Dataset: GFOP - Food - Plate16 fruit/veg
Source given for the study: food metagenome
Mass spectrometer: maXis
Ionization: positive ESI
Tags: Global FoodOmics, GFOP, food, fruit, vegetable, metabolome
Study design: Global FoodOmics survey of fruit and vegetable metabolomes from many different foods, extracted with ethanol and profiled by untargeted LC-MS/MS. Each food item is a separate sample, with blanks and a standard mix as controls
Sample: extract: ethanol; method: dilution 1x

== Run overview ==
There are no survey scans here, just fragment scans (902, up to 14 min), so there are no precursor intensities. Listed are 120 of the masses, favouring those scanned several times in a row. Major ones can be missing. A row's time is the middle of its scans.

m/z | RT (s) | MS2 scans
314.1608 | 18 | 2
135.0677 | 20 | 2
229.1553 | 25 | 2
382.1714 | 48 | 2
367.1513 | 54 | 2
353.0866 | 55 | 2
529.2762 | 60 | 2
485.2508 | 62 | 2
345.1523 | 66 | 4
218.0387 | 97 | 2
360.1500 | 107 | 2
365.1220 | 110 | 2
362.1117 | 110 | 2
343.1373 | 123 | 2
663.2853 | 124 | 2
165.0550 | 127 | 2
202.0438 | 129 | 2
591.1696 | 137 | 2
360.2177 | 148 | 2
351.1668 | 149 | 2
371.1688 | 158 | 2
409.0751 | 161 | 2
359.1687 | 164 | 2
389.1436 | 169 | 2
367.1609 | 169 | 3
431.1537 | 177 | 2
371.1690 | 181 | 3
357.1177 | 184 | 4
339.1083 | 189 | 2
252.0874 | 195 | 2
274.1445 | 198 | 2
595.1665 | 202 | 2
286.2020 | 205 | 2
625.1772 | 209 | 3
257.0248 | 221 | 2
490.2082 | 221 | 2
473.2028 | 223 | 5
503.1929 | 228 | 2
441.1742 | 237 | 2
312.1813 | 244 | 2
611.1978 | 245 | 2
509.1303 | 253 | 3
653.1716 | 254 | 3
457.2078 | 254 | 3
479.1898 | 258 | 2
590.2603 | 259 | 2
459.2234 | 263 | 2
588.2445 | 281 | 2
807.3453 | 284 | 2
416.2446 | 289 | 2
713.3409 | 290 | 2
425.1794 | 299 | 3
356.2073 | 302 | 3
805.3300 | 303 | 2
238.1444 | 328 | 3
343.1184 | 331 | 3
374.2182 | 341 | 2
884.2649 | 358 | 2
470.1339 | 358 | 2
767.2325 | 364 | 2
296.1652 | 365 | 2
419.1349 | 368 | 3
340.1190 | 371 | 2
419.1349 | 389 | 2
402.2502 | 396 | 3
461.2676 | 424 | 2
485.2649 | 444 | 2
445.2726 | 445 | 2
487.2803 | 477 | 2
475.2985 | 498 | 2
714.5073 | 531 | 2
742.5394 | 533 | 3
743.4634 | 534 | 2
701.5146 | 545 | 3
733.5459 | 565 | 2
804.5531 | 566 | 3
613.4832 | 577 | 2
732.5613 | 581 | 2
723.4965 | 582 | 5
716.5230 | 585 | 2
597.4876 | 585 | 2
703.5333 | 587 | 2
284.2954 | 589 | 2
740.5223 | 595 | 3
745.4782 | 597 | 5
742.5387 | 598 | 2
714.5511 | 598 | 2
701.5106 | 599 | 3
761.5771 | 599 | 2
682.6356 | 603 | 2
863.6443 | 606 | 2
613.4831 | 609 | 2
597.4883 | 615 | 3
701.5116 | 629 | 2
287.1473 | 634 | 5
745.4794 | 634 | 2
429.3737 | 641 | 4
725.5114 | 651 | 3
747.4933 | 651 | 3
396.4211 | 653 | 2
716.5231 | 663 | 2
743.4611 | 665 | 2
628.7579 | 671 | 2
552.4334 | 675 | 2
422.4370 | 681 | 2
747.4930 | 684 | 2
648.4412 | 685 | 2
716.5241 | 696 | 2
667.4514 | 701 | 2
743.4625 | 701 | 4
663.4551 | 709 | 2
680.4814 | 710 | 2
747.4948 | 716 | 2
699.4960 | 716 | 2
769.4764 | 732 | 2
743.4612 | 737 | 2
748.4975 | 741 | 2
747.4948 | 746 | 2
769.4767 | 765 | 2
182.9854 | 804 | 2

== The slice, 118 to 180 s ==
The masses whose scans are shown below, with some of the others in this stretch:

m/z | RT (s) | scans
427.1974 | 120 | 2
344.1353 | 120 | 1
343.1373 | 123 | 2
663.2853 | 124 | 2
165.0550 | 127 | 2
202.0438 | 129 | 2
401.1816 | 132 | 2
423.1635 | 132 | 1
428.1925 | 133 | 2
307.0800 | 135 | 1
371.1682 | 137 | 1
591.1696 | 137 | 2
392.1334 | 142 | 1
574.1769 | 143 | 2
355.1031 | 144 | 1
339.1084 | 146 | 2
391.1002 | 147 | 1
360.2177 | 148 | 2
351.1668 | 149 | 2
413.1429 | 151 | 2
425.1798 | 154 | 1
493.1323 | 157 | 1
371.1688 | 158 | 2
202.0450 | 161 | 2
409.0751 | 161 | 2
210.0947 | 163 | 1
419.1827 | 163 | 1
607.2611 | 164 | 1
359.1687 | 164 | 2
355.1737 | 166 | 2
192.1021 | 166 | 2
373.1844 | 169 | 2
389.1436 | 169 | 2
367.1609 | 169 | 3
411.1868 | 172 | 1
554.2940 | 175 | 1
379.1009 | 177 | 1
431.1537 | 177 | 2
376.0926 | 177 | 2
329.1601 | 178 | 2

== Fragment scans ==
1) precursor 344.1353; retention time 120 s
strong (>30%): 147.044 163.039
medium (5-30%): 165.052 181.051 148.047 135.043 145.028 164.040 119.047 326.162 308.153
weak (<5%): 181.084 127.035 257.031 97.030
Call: Likely Coumaroyl Hexoside, O=C(C=Cc1ccc(O)cc1)OC1OC(CO)C(O)C(O)C1O or a close isomer (C15H18O8, [M+NH4]+). A better scan would help confirm this. (p = 0.79).
Peak formulas, by exact mass: 145.028 C9H5O2+ | 147.044 C9H7O2+ (C6H15NO6 lost) | 163.039 C9H7O3+ (C6H15NO5 lost)
Candidates for C15H18O8 [M+NH4]+, with the chance of each: Coumaroyl Hexoside, O=C(C=Cc1ccc(O)cc1)OC1OC(CO)C(O)C(O)C1O, p=0.46 | O=C(C=Cc1ccccc1O)OC1OC(CO)C(O)C(O)C1O, p=0.04 | O=C(C=Cc1ccc(O)cc1)OCC1OC(O)C(O)C(O)C1O, p=0.03 | O=C(O)C=Cc1ccc(OC2OC(CO)C(O)C(O)C2O)cc1, p=0.03 | none of these, p=0.44

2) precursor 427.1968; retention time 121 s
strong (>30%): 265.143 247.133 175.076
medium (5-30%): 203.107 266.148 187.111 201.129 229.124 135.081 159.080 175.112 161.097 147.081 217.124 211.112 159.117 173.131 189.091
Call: C21H31O9+; most likely C21H30O9 as [M+H]+. No structure assigned. (p = 0.92).
Peak formulas, by exact mass: 135.081 C9H11O+ | 147.081 C10H11O+ | 159.080 C11H11O+ | 159.117 C12H15+ | 161.097 C11H13O+ | 175.076 C11H11O2+ | 175.112 C12H15O+ | 187.111 C13H15O+ | 189.091 C12H13O2+ | 203.107 C13H15O2+ | 211.112 C15H15O+ | 247.133 C15H19O3+ (C6H12O6 lost) | 265.143 C15H21O4+ (C6H10O5 lost)

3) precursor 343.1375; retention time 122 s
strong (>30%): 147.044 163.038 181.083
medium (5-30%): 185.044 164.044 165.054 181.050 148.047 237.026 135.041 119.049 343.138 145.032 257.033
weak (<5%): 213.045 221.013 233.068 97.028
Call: C14H24NaO8+; most likely C14H24O8 as [M+Na]+. No structure assigned. A better scan would help confirm this. (p = 0.90).
Peak formulas, by exact mass: 97.028 C5H5O2+ | 119.049 C8H7O+ | 135.041 C6H8NaO2+ | 147.044 C9H7O2+ | 163.038 C9H7O3+ | 165.054 C9H9O3+ | 181.050 C9H9O4+ | 181.083 C8H14NaO3+ (C6H10O5 lost) | 185.044 C8H9O5+ | 343.138 precursor

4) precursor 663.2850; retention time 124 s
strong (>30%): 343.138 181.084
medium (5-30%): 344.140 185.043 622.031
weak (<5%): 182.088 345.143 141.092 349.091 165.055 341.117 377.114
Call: Comes out with scan 3, and the two masses fit one molecule, C14H24O8, as [M+Na]+ there and [2M+Na]+ here. Going by this scan only: Not annotated.

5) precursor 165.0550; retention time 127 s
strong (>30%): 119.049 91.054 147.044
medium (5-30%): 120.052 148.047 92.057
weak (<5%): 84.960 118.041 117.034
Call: The ion is C9H9O3+. (p = 1.00).
Peak formulas, by exact mass: 91.054 C7H7+ (C2H2O3 lost) | 119.049 C8H7O+ (CH2O2 lost) | 147.044 C9H7O2+ (H2O lost)

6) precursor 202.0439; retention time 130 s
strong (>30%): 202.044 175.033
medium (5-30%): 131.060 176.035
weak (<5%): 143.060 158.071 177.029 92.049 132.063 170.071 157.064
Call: Putatively Thiabendazole (C10H7N3S, [M+H]+): c1ccc2[nH]c(-c3cscn3)nc2c1.
Peak formulas, by exact mass: 92.049 C6H6N+ (C4H2N2S lost) | 131.060 C8H7N2+ (C2HNS lost) | 143.060 C9H7N2+ (CHNS lost) | 158.071 C9H8N3+ (CS lost) | 170.071 C10H8N3+ (S lost) | 175.033 C9H7N2S+ (HCN lost) | 202.044 precursor

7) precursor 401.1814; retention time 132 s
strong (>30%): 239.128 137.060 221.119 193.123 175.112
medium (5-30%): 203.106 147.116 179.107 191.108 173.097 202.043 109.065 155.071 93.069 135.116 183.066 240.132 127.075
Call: C19H29O9+; most likely C19H28O9 as [M+H]+. No structure assigned. (p = 0.77).
Peak formulas, by exact mass: 93.069 C7H9+ | 109.065 C7H9O+ | 127.075 C7H11O2+ | 135.116 C10H15+ | 137.060 C8H9O2+ | 147.116 C11H15+ | 155.071 C8H11O3+ | 173.097 C12H13O+ | 175.112 C12H15O+ | 179.107 C11H15O2+ | 183.066 C9H11O4+ | 193.123 C12H17O2+ | 203.106 C13H15O2+ (C6H14O7 lost) | 239.128 C13H19O4+ (C6H10O5 lost)

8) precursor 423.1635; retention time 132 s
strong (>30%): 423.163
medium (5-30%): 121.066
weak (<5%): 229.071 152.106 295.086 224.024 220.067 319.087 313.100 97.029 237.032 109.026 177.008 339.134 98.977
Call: Appears at about the same time as scan 7, and the two masses fit one molecule, C19H28O9, as [M+H]+ there and [M+Na]+ here. That would make the ion C19H28NaO9+.

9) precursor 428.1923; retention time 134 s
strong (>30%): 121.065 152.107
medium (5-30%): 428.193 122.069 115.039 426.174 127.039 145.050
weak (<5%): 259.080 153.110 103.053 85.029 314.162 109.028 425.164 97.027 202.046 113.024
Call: By mass alone: 152.107 C9H14NO+, 127.039 C6H7O3+, 121.065 C8H9O+, 115.039 C5H7O3+.

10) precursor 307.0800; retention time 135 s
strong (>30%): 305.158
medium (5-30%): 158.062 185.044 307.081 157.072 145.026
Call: Tentative composition C13H16NaO7+. Another ion of the same compound would help confirm this. Much of the strong signal is not assigned to this ion.

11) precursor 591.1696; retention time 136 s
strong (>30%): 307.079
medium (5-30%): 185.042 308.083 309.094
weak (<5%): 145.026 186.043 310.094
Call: The ion is C26H32NaO14+. (p = 0.96).
Peak formulas, by exact mass: 145.026 C7H6NaO2+ | 185.042 C6H10NaO5+ | 307.079 C13H16NaO7+ | 309.094 C13H18NaO7+

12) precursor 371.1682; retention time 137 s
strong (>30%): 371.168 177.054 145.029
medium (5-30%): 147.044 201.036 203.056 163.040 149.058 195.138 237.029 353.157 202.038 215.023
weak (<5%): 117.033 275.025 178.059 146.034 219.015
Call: C16H28NaO8+; most likely C16H28O8 as [M+Na]+. No structure assigned. A better scan would help confirm this. (p = 0.75).
Peak formulas, by exact mass: 117.033 C8H5O+ | 145.029 C9H5O2+ | 147.044 C9H7O2+ | 149.058 C7H10NaO2+ | 177.054 C10H9O3+ | 195.138 C12H19O2+ (C4H9NaO6 lost) | 201.036 C6H10NaO6+ (C10H18O2 lost) | 203.056 C8H11O6+ (C8H17NaO2 lost) | 353.157 C16H26NaO7+ (H2O lost) | 371.168 precursor

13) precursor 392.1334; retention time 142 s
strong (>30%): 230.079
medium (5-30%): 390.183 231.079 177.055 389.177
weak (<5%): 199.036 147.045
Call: Tentative composition C17H23NNaO8+. (p = 0.53).
Peak formulas, by exact mass: 177.055 C10H9O3+ | 199.036 C10H8NaO3+ (C7H15NO5 lost) | 230.079 C11H13NNaO3+ (C6H10O5 lost)

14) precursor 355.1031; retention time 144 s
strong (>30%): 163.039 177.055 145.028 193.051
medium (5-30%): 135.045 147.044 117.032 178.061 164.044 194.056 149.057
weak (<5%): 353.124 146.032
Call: Likely Chlorogenic Acid, O=C(C=Cc1ccc(O)c(O)c1)OC1CC(O)(C(=O)O)CC(O)C1O or a close isomer (C16H18O9, [M+H]+). (p = 0.73).
Peak formulas, by exact mass: 135.045 C8H7O2+ | 145.028 C9H5O2+ | 147.044 C9H7O2+ | 163.039 C9H7O3+ (C7H12O6 lost) | 177.055 C10H9O3+ (C6H10O6 lost)
Candidates for C16H18O9 [M+H]+, with the chance of each: Chlorogenic Acid, O=C(C=Cc1ccc(O)c(O)c1)OC1CC(O)(C(=O)O)CC(O)C1O, p=0.38 | Cryptochlorogenic acid, O=C(C=Cc1ccc(O)c(O)c1)OC1C(O)CC(O)(C(=O)O)CC1O, p=0.03 | 1-Caffeoylquinic acid, O=C(C=Cc1ccc(O)c(O)c1)OC1(C(=O)O)CC(O)C(O)C(O)C1, p=0.03 | none of these, p=0.56

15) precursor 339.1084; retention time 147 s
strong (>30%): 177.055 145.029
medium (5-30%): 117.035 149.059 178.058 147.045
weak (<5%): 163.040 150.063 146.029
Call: The ion is C16H19O8+. (p = 0.99). Likely class: Cinnamic acids and derivatives.
Peak formulas, by exact mass: 145.029 C9H5O2+ (C7H14O6 lost) | 149.059 C9H9O2+ (C7H10O6 lost) | 177.055 C10H9O3+ (C6H10O5 lost)

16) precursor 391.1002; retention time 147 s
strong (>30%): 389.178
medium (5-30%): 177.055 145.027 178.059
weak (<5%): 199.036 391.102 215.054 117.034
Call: Tentative composition C17H20NaO9+. Much of the strong signal is not assigned to this ion.

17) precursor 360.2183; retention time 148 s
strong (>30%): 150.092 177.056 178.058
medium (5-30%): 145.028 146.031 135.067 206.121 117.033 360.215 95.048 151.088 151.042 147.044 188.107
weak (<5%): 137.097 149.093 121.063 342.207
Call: Tentative composition C21H30NO4+.

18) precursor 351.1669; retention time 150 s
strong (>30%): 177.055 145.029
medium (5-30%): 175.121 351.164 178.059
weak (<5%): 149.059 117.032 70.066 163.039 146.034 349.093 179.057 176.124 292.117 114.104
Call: C16H23N4O5+; most likely C16H22N4O5 as [M+H]+. No structure assigned. (p = 0.99).
Peak formulas, by exact mass: 145.029 C9H5O2+ | 177.055 C10H9O3+ (C6H14N4O2 lost) | 351.164 precursor
Candidates for C16H22N4O5 [M+H]+, with the chance of each: COc1cc(C=CC(=O)NC(CCCNC(=N)N)C(=O)O)ccc1O (in silico), p=0.20 | COc1ccc(C=CC(=O)NC(CCCN=C(N)N)C(=O)O)cc1O, p=0.06 | none of these, p=0.74

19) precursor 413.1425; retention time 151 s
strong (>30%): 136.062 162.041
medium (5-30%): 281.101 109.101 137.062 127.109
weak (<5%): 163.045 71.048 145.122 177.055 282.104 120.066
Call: Putatively N6-Threonylcarbamoyladenosine (C15H20N6O8, [M+H]+): CC(O)C(NC(=O)Nc1ncnc2c1ncn2C1OC(CO)C(O)C1O)C(=O)O.
Peak formulas, by exact mass: 120.066 C4H10NO3+ (*NC(C(=O)O)C(C)O) | 136.062 C5H6N5+ protonated adenine | 162.041 C6H4N5O+

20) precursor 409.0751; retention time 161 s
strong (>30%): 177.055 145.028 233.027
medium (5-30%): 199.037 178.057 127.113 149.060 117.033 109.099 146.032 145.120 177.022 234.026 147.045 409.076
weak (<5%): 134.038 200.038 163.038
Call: [M+Na]+ of C16H18O11; best candidate, uncertain: O-Feruloylgalactaric acid, COc1cc(C=CC(=O)OC(C(=O)O)C(O)C(O)C(O)C(=O)O)ccc1O. (p = 0.56).
Peak formulas, by exact mass: 117.033 C8H5O+ | 145.028 C9H5O2+ | 147.045 C9H7O2+ | 149.060 C9H9O2+ | 177.055 C10H9O3+ | 199.037 C10H8NaO3+ | 233.027 C6H10NaO8+ (C10H8O3 lost) | 409.076 precursor
Candidates for C16H18O11 [M+Na]+, with the chance of each: O-Feruloylgalactaric acid, COc1cc(C=CC(=O)OC(C(=O)O)C(O)C(O)C(O)C(=O)O)ccc1O, p=0.56 | none of these, p=0.44

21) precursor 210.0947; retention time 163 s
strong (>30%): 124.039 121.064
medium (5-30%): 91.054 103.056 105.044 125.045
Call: By mass alone: 91.054 C7H7+.

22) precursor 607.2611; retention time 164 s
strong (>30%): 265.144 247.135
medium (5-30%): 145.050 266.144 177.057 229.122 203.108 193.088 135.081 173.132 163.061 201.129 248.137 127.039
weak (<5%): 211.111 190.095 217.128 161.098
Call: The ion is C27H43O15+. (p = 0.94).
Peak formulas, by exact mass: 127.039 C6H7O3+ | 135.081 C9H11O+ | 145.050 C6H9O4+ | 163.061 C6H11O5+ | 173.132 C13H17+ | 211.111 C15H15O+ | 229.122 C15H17O2+ | 265.144 C15H21O4+

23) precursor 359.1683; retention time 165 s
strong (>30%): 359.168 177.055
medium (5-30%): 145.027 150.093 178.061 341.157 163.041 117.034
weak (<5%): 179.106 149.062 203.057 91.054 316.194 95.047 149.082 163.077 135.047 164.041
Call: Precursor loses H2O to 341.157. By mass alone: 149.082 C7H9N4+, 91.054 C7H7+.

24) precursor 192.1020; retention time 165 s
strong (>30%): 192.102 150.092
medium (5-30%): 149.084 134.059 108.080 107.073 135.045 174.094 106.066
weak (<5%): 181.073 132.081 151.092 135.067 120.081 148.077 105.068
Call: The ion is C11H14NO2+. (p = 1.00).
Peak formulas, by exact mass: 106.066 C7H8N+ (C4H6O2 lost) | 107.073 C7H9N+• | 108.080 C7H10N+ (C4H4O2 lost) | 120.081 C8H10N+ (C3H4O2 lost) | 132.081 C9H10N+ (C2H4O2 lost) | 134.059 C8H8NO+ (C3H6O lost) | 135.045 C8H7O2+ (C3H7N lost) | 149.084 C9H11NO+• | 150.092 C9H12NO+ (C2H2O lost) | 192.102 precursor

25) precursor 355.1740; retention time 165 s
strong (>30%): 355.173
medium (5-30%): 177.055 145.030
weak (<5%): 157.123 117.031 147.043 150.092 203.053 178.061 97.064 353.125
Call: Tentative composition C16H28NaO7+. Another ion of the same compound would help confirm this. (p = 0.81).
Peak formulas, by exact mass: 97.064 C6H9O+ | 117.031 C6H6NaO+ | 147.043 C9H7O2+ | 157.123 C9H17O2+ (C7H11NaO5 lost) | 177.055 C10H9O3+ | 203.053 C6H12NaO6+ (C10H16O lost) | 355.173 precursor

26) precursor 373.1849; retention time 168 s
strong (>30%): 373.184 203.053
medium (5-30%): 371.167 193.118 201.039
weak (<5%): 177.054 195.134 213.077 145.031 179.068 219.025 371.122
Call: C16H30NaO8+; most likely C16H30O8 as [M+Na]+. No structure assigned. (p = 0.96).
Peak formulas, by exact mass: 177.054 C10H9O3+ | 179.068 C8H12NaO3+ (C8H18O5 lost) | 201.039 C8H9O6+ | 203.053 C6H12NaO6+ (C10H18O2 lost) | 373.184 precursor

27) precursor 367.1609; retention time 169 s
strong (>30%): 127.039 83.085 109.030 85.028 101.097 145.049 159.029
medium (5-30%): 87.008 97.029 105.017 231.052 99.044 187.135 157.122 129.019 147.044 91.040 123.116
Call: C15H27O10+; most likely C15H26O10 as [M+H]+. No structure assigned. (p = 0.98). Likely class: Fatty Acyls.
Peak formulas, by exact mass: 83.085 C6H11+ | 85.028 C4H5O2+ | 87.008 C3H3O3+ | 97.029 C5H5O2+ | 99.044 C5H7O2+ | 101.097 C6H13O+ | 105.017 C3H5O4+ | 127.039 C6H7O3+ | 129.019 C5H5O4+ | 145.049 C6H9O4+ | 147.044 C9H7O2+ | 157.122 C9H17O2+ | 159.029 C6H7O5+

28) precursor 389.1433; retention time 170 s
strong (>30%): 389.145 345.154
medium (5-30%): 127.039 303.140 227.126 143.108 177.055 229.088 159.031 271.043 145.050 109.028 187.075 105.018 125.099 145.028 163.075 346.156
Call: Elutes with scan 27, and the two masses fit one molecule, C15H26O10, as [M+H]+ there and [M+Na]+ here. Going by this scan only: By mass alone: 127.039 C6H7O3+, 105.018 C3H5O4+.

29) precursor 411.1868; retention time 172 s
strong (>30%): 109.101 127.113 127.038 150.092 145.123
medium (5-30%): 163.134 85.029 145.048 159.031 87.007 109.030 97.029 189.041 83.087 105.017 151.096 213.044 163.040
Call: The ion is C17H31O11+. (p = 0.92).
Peak formulas, by exact mass: 85.029 C4H5O2+ | 87.007 C3H3O3+ | 97.029 C5H5O2+ | 105.017 C3H5O4+ | 109.101 C8H13+ | 127.113 C8H15O+ | 145.048 C6H9O4+ | 145.123 C8H17O2+ | 163.040 C9H7O3+

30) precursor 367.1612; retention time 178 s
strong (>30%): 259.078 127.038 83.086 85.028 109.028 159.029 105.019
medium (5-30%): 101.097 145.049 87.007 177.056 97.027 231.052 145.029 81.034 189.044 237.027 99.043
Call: By mass alone: 159.029 C6H7O5+, 109.028 C6H5O2+, 87.007 C3H3O3+, 85.028 C4H5O2+, 83.086 C6H11+.

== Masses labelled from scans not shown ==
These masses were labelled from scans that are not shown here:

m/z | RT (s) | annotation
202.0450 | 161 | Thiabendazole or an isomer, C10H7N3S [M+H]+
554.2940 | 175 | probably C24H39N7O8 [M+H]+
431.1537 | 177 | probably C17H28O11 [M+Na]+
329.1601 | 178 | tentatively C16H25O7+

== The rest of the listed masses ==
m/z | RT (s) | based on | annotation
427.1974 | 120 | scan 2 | probably C21H30O9 [M+H]+
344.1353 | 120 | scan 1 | likely Coumaroyl Hexoside or an isomer, C15H18O8 [M+NH4]+
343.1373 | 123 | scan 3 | probably C14H24O8 [M+Na]+
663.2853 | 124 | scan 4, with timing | probably [2M+Na]+ of the molecule that gives 343.1373 (C14H24O8)
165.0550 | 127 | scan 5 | C9H9O3+
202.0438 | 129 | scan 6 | putatively Thiabendazole, C10H7N3S [M+H]+
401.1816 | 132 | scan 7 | probably C19H28O9 [M+H]+
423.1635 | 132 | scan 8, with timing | probably [M+Na]+ of the molecule that gives 401.1816 (C19H28O9)
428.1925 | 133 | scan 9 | no label
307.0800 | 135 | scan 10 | tentatively C13H16NaO7+ (the spectrum may be mixed)
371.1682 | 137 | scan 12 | probably C16H28O8 [M+Na]+
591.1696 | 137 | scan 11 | C26H32NaO14+
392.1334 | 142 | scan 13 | tentatively C17H23NNaO8+
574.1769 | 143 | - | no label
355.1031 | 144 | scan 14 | likely Chlorogenic Acid or an isomer, C16H18O9 [M+H]+
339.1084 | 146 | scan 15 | C16H19O8+
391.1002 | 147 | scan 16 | tentatively C17H20NaO9+ (the spectrum may be mixed)
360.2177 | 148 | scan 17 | tentatively C21H30NO4+
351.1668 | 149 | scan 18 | probably C16H22N4O5 [M+H]+
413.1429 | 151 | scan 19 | putatively N6-Threonylcarbamoyladenosine, C15H20N6O8 [M+H]+
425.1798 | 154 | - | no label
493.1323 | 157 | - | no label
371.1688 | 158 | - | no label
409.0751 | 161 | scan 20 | tentatively O-Feruloylgalactaric acid, C16H18O11 [M+Na]+
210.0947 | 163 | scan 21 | no label
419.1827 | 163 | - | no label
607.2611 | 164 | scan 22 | C27H43O15+
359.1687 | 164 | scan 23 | no label
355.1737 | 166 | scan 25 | tentatively C16H28NaO7+
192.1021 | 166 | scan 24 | C11H14NO2+
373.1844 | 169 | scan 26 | probably C16H30O8 [M+Na]+
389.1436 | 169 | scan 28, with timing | probably [M+Na]+ of the molecule that gives 367.1609 (C15H26O10)
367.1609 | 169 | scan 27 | probably C15H26O10 [M+H]+
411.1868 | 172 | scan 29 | C17H31O11+
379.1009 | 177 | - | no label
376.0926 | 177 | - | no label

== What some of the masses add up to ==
- At 123 s, 2 masses probably come from one molecule, C14H24O8: 343.1373 [M+Na]+ and 663.2853 [2M+Na]+.
- At 132 s, 2 masses probably come from one molecule, C19H28O9: 401.1816 [M+H]+ and 423.1635 [M+Na]+.
- At 169 s, 2 masses probably come from one molecule, C15H26O10: 367.1609 [M+H]+ and 389.1436 [M+Na]+.